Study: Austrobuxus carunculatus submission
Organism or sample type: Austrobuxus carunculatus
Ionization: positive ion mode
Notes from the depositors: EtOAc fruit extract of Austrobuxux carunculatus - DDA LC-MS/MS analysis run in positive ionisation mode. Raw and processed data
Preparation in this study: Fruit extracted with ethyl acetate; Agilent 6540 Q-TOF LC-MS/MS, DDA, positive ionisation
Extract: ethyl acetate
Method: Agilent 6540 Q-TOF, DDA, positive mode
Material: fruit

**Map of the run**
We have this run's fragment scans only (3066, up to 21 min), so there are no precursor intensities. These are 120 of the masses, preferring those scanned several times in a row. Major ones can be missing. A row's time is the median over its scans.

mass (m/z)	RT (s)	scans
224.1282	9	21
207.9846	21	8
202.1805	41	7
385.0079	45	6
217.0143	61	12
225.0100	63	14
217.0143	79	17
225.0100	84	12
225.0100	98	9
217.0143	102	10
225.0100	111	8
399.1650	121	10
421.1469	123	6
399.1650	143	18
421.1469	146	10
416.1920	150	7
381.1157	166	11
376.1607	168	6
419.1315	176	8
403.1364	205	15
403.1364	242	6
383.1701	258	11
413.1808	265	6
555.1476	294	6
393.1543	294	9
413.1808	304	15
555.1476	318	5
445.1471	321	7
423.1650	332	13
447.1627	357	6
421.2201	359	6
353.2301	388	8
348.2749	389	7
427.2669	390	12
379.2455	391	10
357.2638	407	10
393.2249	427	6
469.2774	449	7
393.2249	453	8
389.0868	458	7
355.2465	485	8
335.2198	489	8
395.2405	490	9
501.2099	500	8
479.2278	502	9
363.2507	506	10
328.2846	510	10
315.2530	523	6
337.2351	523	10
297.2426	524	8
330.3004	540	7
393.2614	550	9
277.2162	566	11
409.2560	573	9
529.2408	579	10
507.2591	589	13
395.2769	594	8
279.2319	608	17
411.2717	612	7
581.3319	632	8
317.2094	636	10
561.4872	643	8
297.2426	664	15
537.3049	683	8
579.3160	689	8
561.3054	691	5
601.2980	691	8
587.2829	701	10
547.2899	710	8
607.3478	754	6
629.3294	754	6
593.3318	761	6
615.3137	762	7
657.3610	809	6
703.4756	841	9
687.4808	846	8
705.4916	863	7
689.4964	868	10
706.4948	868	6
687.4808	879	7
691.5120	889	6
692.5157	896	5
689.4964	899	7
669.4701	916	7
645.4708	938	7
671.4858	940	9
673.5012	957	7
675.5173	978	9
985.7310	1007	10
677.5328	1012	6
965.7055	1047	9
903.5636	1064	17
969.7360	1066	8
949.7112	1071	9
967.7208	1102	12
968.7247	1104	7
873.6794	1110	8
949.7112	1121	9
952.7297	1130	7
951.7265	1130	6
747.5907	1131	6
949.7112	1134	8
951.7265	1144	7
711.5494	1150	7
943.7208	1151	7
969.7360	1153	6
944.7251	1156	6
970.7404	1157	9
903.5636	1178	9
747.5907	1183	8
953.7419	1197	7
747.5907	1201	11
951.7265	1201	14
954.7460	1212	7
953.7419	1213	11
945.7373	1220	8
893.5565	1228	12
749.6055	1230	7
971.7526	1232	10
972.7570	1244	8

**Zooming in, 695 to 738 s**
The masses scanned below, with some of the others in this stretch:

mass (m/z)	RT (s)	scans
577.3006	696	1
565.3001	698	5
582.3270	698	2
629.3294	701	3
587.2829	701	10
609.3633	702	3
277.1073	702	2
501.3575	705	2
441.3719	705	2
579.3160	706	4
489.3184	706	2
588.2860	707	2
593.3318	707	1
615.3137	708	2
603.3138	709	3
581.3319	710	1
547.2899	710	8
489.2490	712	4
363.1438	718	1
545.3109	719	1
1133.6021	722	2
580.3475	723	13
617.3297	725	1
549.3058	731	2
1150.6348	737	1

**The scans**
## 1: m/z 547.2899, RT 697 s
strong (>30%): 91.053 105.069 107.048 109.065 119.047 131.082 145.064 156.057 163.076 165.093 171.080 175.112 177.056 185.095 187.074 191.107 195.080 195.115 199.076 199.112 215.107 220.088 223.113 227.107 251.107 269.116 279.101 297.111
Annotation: Ion formula probably C30H43O9+.
Peak assignments:
- 297.111 C18H17O4+
- 279.101 C18H15O3+
- 269.116 C17H17O3+
- 251.107 C17H15O2+
- 227.107 C15H15O2+
- 220.088 C16H12O+•
- 215.107 C14H15O2+
- 199.112 C14H15O+
- 199.076 C13H11O2+
- 195.080 C14H11O+
- 191.107 C12H15O2+
- 187.074 C12H11O2+
- 185.095 C13H13O+
- 175.112 C12H15O+
- 171.080 C12H11O+
- 163.076 C10H11O2+
- 156.057 C11H8O+•
- 109.065 C7H9O+
- 105.069 C8H9+

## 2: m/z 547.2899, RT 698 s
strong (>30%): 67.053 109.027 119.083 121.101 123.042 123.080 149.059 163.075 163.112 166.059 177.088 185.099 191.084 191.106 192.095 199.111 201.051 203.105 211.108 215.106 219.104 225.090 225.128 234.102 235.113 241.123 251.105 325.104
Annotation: Ion formula C30H43O9+; adduct and structure open. Another ion of the same compound would help confirm this.

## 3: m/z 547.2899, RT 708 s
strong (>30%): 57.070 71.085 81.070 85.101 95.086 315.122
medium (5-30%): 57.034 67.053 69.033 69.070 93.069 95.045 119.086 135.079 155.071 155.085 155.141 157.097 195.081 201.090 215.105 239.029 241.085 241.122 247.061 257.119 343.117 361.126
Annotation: Ion formula probably C30H43O9+.
Peak assignments:
- 343.117 C19H19O6+
- 315.122 C18H19O5+
- 241.122 C16H17O2+
- 241.085 C15H13O3+
- 195.081 C14H11O+
- 155.085 C12H11+
- 155.071 C8H11O3+
- 135.079 C9H11O+
- 119.086 C9H11+
- 95.086 C7H11+
- 93.069 C7H9+
- 85.101 C6H13+
- 81.070 C6H9+
- 71.085 C5H11+
- 69.070 C5H9+
- 69.033 C4H5O+
- 67.053 C5H7+
- 57.070 C4H9+
- 57.034 C3H5O+

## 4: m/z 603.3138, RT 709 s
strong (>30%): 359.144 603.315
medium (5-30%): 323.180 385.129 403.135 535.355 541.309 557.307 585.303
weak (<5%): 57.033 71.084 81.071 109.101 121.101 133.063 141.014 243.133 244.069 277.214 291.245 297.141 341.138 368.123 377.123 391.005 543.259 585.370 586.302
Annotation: Ion formula probably C31H48NaO10+.

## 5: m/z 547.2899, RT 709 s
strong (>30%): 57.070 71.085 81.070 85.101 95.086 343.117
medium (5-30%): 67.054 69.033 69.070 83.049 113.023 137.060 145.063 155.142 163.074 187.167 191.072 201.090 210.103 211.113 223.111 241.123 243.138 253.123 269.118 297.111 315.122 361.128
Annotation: Ion formula probably C30H43O9+.
Peak assignments:
- 361.128 C19H21O7+
- 343.117 C19H19O6+
- 315.122 C18H19O5+
- 297.111 C18H17O4+
- 269.118 C17H17O3+
- 253.123 C17H17O2+
- 243.138 C16H19O2+
- 241.123 C16H17O2+
- 223.111 C16H15O+
- 201.090 C13H13O2+
- 155.142 C10H19O+
- 137.060 C8H9O2+
- 113.023 C5H5O3+
- 95.086 C7H11+
- 85.101 C6H13+
- 83.049 C5H7O+
- 81.070 C6H9+
- 71.085 C5H11+
- 69.070 C5H9+
- 69.033 C4H5O+
- 67.054 C5H7+
- 57.070 C4H9+

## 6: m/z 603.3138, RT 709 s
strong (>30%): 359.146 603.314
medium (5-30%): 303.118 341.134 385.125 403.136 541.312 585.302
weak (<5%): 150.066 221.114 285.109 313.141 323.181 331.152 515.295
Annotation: Ion C31H48NaO10+, likely [M+Na]+ of C31H48O10; structure open.
Peak assignments:
- 603.314 C31H48NaO10+ precursor
- 585.302 C31H46NaO9+
- 541.312 C30H46NaO7+
- 403.136 C19H24NaO8+
- 385.125 C19H22NaO7+
- 359.146 C18H24NaO6+
- 331.152 C17H24NaO5+
- 313.141 C17H22NaO4+
- 303.118 C24H15+
- 285.109 C15H18NaO4+
- 221.114 C11H18NaO3+
Ranked candidates for C31H48O10 [M+Na]+:
- Strevertene A, CC1C=CC=CC=CC=CC=CC(O)C(C(=O)O)C(O)CC(O)CCCC(O)CC(O)CC(O)C(C)C(=O)OC1C: 0.17
- CCCCCCCCCCCC(=O)OC1C2OC(=O)C(C2C(C)C)C2(O)C3OC3C3(CC(O)(C(C)O)C(=O)O3)C12C (in silico): 0.10
- none of these: 0.73

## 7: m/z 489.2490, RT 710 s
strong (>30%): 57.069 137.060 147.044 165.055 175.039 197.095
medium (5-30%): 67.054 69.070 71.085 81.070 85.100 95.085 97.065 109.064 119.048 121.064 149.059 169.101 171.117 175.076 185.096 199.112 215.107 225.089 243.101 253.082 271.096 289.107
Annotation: Small ions: 171.117 C13H15+, 169.101 C13H13+, 121.064 C8H9O+, 97.065 C6H9O+, 95.085 C7H11+, 81.070 C6H9+, 69.070 C5H9+, 67.054 C5H7+.

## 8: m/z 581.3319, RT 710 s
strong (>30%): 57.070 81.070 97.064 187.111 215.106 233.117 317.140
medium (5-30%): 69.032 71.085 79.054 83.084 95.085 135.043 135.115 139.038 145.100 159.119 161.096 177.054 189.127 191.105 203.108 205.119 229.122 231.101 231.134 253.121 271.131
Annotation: Elutes with scan 6, and together they fit one molecule, C31H48O10, as [M+Na]+ there and [M+H]+ here. So this ion is probably C31H49O10+.
Peak assignments:
- 253.121 C17H17O2+
- 233.117 C14H17O3+
- 231.101 C14H15O3+
- 229.122 C15H17O2+
- 215.106 C14H15O2+
- 189.127 C13H17O+
- 187.111 C13H15O+
- 177.054 C10H9O3+
- 161.096 C11H13O+
- 145.100 C11H13+
- 139.038 C7H7O3+
- 135.043 C8H7O2+
- 97.064 C6H9O+
- 95.085 C7H11+
- 81.070 C6H9+
- 79.054 C6H7+
- 71.085 C5H11+
- 57.070 C4H9+

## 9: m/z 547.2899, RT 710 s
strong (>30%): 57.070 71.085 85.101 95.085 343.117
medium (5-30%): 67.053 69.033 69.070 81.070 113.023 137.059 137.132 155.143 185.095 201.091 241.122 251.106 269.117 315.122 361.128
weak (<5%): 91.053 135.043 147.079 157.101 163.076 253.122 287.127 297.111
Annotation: Ion formula probably C30H43O9+.
Peak assignments:
- 361.128 C19H21O7+
- 343.117 C19H19O6+
- 315.122 C18H19O5+
- 297.111 C18H17O4+
- 287.127 C17H19O4+
- 269.117 C17H17O3+
- 253.122 C17H17O2+
- 251.106 C17H15O2+
- 241.122 C16H17O2+
- 201.091 C13H13O2+
- 185.095 C13H13O+
- 157.101 C12H13+
- 155.143 C10H19O+
- 137.132 C10H17+
- 137.059 C8H9O2+
- 135.043 C8H7O2+
- 113.023 C5H5O3+
- 95.085 C7H11+
- 91.053 C7H7+
- 85.101 C6H13+
- 81.070 C6H9+
- 71.085 C5H11+
- 69.070 C5H9+
- 69.033 C4H5O+
- 67.053 C5H7+
- 57.070 C4H9+

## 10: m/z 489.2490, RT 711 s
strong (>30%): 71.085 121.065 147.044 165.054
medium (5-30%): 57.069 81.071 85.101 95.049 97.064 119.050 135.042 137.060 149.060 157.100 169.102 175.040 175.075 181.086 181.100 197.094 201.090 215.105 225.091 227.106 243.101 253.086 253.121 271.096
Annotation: Small ions: 169.102 C13H13+, 137.060 C8H9O2+, 121.065 C8H9O+, 95.049 C6H7O+, 85.101 C6H13+, 71.085 C5H11+, 57.069 C4H9+.

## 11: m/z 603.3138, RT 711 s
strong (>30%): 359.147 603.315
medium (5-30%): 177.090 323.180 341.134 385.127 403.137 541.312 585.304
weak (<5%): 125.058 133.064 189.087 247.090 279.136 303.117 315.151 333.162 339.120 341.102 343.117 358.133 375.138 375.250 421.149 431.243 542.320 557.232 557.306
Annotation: Ion formula probably C31H48NaO10+.
Peak assignments:
- 603.315 C31H48NaO10+ precursor
- 585.304 C31H46NaO9+
- 541.312 C30H46NaO7+
- 431.243 C25H35O6+
- 421.149 C21H25O9+
- 403.137 C19H24NaO8+
- 375.250 C21H36NaO4+
- 359.147 C18H24NaO6+
- 341.134 C18H22NaO5+
- 339.120 C18H20NaO5+
- 323.180 C25H23+
- 303.117 C24H15+
- 279.136 C17H20NaO2+
- 189.087 C10H14NaO2+
- 177.090 C11H13O2+
- 133.064 C9H9O+
Ranked candidates for C31H48O10 [M+Na]+:
- Strevertene A, CC1C=CC=CC=CC=CC=CC(O)C(C(=O)O)C(O)CC(O)CCCC(O)CC(O)CC(O)C(C)C(=O)OC1C: 0.21
- none of these: 0.79

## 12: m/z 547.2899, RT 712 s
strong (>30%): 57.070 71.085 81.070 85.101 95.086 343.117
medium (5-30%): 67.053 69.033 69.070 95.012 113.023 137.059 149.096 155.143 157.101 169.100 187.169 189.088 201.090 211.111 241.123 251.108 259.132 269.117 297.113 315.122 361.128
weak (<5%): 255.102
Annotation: Ion formula probably C30H43O9+.
Peak assignments:
- 361.128 C19H21O7+
- 343.117 C19H19O6+
- 315.122 C18H19O5+
- 269.117 C17H17O3+
- 259.132 C16H19O3+
- 255.102 C16H15O3+
- 241.123 C16H17O2+
- 211.111 C15H15O+
- 201.090 C13H13O2+
- 187.169 C11H23O2+
- 169.100 C13H13+
- 157.101 C12H13+
- 155.143 C10H19O+
- 149.096 C10H13O+
- 137.059 C8H9O2+
- 113.023 C5H5O3+
- 95.086 C7H11+
- 95.012 C5H3O2+
- 85.101 C6H13+
- 81.070 C6H9+
- 71.085 C5H11+
- 69.070 C5H9+
- 69.033 C4H5O+
- 67.053 C5H7+
- 57.070 C4H9+

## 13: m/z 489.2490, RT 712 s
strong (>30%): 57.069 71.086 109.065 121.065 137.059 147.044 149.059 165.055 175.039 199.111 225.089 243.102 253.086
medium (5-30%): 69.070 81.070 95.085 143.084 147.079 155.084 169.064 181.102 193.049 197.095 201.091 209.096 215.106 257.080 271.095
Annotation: Small ions: 121.065 C8H9O+, 109.065 C7H9O+, 95.085 C7H11+, 81.070 C6H9+, 71.086 C5H11+, 69.070 C5H9+, 57.069 C4H9+.

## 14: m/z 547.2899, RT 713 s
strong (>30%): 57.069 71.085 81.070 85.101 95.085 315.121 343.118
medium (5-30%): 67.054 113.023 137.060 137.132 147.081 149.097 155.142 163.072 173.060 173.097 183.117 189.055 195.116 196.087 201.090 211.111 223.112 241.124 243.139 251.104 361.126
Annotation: Ion formula probably C30H43O9+.
Peak assignments:
- 361.126 C19H21O7+
- 343.118 C19H19O6+
- 315.121 C18H19O5+
- 223.112 C16H15O+
- 211.111 C15H15O+
- 201.090 C13H13O2+
- 195.116 C15H15+
- 189.055 C11H9O3+
- 183.117 C14H15+
- 173.097 C12H13O+
- 173.060 C11H9O2+
- 155.142 C10H19O+
- 147.081 C10H11O+
- 137.132 C10H17+
- 137.060 C8H9O2+
- 113.023 C5H5O3+
- 95.085 C7H11+
- 85.101 C6H13+
- 81.070 C6H9+
- 71.085 C5H11+
- 67.054 C5H7+
- 57.069 C4H9+

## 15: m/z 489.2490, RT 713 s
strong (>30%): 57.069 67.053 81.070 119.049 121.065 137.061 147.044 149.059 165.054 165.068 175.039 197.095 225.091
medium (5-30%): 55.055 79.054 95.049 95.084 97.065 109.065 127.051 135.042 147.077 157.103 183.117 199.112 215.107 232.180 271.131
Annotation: Ion formula probably C27H37O8+.
Peak assignments:
- 225.091 C15H13O2+
- 215.107 C14H15O2+
- 199.112 C14H15O+
- 183.117 C14H15+
- 175.039 C10H7O3+
- 165.054 C9H9O3+
- 149.059 C9H9O2+
- 147.044 C9H7O2+
- 121.065 C8H9O+
- 119.049 C8H7O+
- 109.065 C7H9O+
- 97.065 C6H9O+
- 95.049 C6H7O+
- 81.070 C6H9+
- 79.054 C6H7+
- 67.053 C5H7+
- 57.069 C4H9+
- 55.055 C4H7+

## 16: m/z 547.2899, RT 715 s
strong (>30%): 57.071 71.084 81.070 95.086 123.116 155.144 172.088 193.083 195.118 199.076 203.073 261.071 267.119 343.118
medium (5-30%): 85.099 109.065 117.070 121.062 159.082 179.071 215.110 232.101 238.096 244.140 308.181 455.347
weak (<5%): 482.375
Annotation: Small ions: 117.070 C9H9+, 109.065 C7H9O+, 95.086 C7H11+, 81.070 C6H9+.

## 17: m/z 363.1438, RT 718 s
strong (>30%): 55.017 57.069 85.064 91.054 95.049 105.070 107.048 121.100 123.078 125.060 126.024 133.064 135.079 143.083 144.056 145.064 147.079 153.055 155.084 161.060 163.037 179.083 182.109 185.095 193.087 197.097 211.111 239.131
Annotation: Ion C19H23O7+, likely [M+H]+ of C19H22O7; structure open.
Peak assignments:
- 211.111 C15H15O+
- 197.097 C14H13O+
- 185.095 C13H13O+
- 182.109 C14H14+•
- 161.060 C10H9O2+
- 153.055 C8H9O3+
- 145.064 C10H9O+
- 144.056 C10H8O+•
- 133.064 C9H9O+
- 125.060 C7H9O2+
- 121.100 C9H13+
- 107.048 C7H7O+
- 105.070 C8H9+
- 95.049 C6H7O+
- 91.054 C7H7+
- 85.064 C5H9O+
Ranked candidates for C19H22O7 [M+H]+:
- CC(CO)C1OC(=O)C=C2C3(C)CC4OC4C4(C)C(=O)OC(C34)C3OC213: 0.14
- none of these: 0.86

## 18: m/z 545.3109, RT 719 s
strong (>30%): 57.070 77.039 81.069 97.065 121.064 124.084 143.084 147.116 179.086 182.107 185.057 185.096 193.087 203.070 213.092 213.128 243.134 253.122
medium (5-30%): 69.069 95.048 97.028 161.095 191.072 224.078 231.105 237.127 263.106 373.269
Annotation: Ion formula probably C31H45O8+.

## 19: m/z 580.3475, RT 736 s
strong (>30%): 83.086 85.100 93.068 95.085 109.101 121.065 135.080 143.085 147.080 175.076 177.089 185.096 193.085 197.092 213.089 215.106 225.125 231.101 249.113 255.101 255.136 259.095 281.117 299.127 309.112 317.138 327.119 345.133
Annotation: Ion formula probably C31H50NO9+.
Peak assignments:
- 317.138 C18H21O5+
- 309.112 C19H17O4+
- 299.127 C18H19O4+
- 281.117 C18H17O3+
- 255.101 C16H15O3+
- 231.101 C14H15O3+
- 215.106 C14H15O2+
- 193.085 C11H13O3+
- 185.096 C13H13O+
- 175.076 C11H11O2+
- 147.080 C10H11O+
- 143.085 C11H11+
- 135.080 C9H11O+
- 121.065 C8H9O+
- 109.101 C8H13+
- 95.085 C7H11+
- 85.100 C6H13+
- 83.086 C6H11+

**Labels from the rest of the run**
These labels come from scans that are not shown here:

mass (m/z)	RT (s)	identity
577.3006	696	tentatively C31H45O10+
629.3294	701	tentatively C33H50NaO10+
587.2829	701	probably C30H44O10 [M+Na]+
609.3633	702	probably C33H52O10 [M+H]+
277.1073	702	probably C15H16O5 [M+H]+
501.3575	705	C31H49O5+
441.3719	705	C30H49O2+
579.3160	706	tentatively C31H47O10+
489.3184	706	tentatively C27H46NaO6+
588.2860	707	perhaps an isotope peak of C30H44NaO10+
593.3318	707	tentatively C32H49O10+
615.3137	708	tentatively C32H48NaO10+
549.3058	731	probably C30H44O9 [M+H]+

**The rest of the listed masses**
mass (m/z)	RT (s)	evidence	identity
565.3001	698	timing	probably [M+H]+ of the molecule that gives 587.2829 (C30H44O10)
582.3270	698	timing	probably [M+NH4]+ of the molecule that gives 587.2829 (C30H44O10)
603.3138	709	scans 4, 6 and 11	probably C31H48O10 [M+Na]+
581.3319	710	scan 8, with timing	probably [M+H]+ of the molecule that gives 603.3138 (C31H48O10)
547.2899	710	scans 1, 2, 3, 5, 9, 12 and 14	tentatively C30H43O9+
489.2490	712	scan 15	tentatively C27H37O8+
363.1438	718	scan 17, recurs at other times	probably C19H22O7 [M+H]+ (perhaps background, or a peak's tail)
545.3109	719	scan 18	tentatively C31H45O8+
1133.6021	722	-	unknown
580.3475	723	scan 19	tentatively C31H50NO9+
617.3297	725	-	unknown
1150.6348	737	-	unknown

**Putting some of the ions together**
- At 701 s, 3 masses probably come from one molecule, C30H44O10: 587.2829 [M+Na]+, 565.3001 [M+H]+ and 582.3270 [M+NH4]+.
- At 709 s, 2 masses probably come from one molecule, C31H48O10: 603.3138 [M+Na]+ and 581.3319 [M+H]+.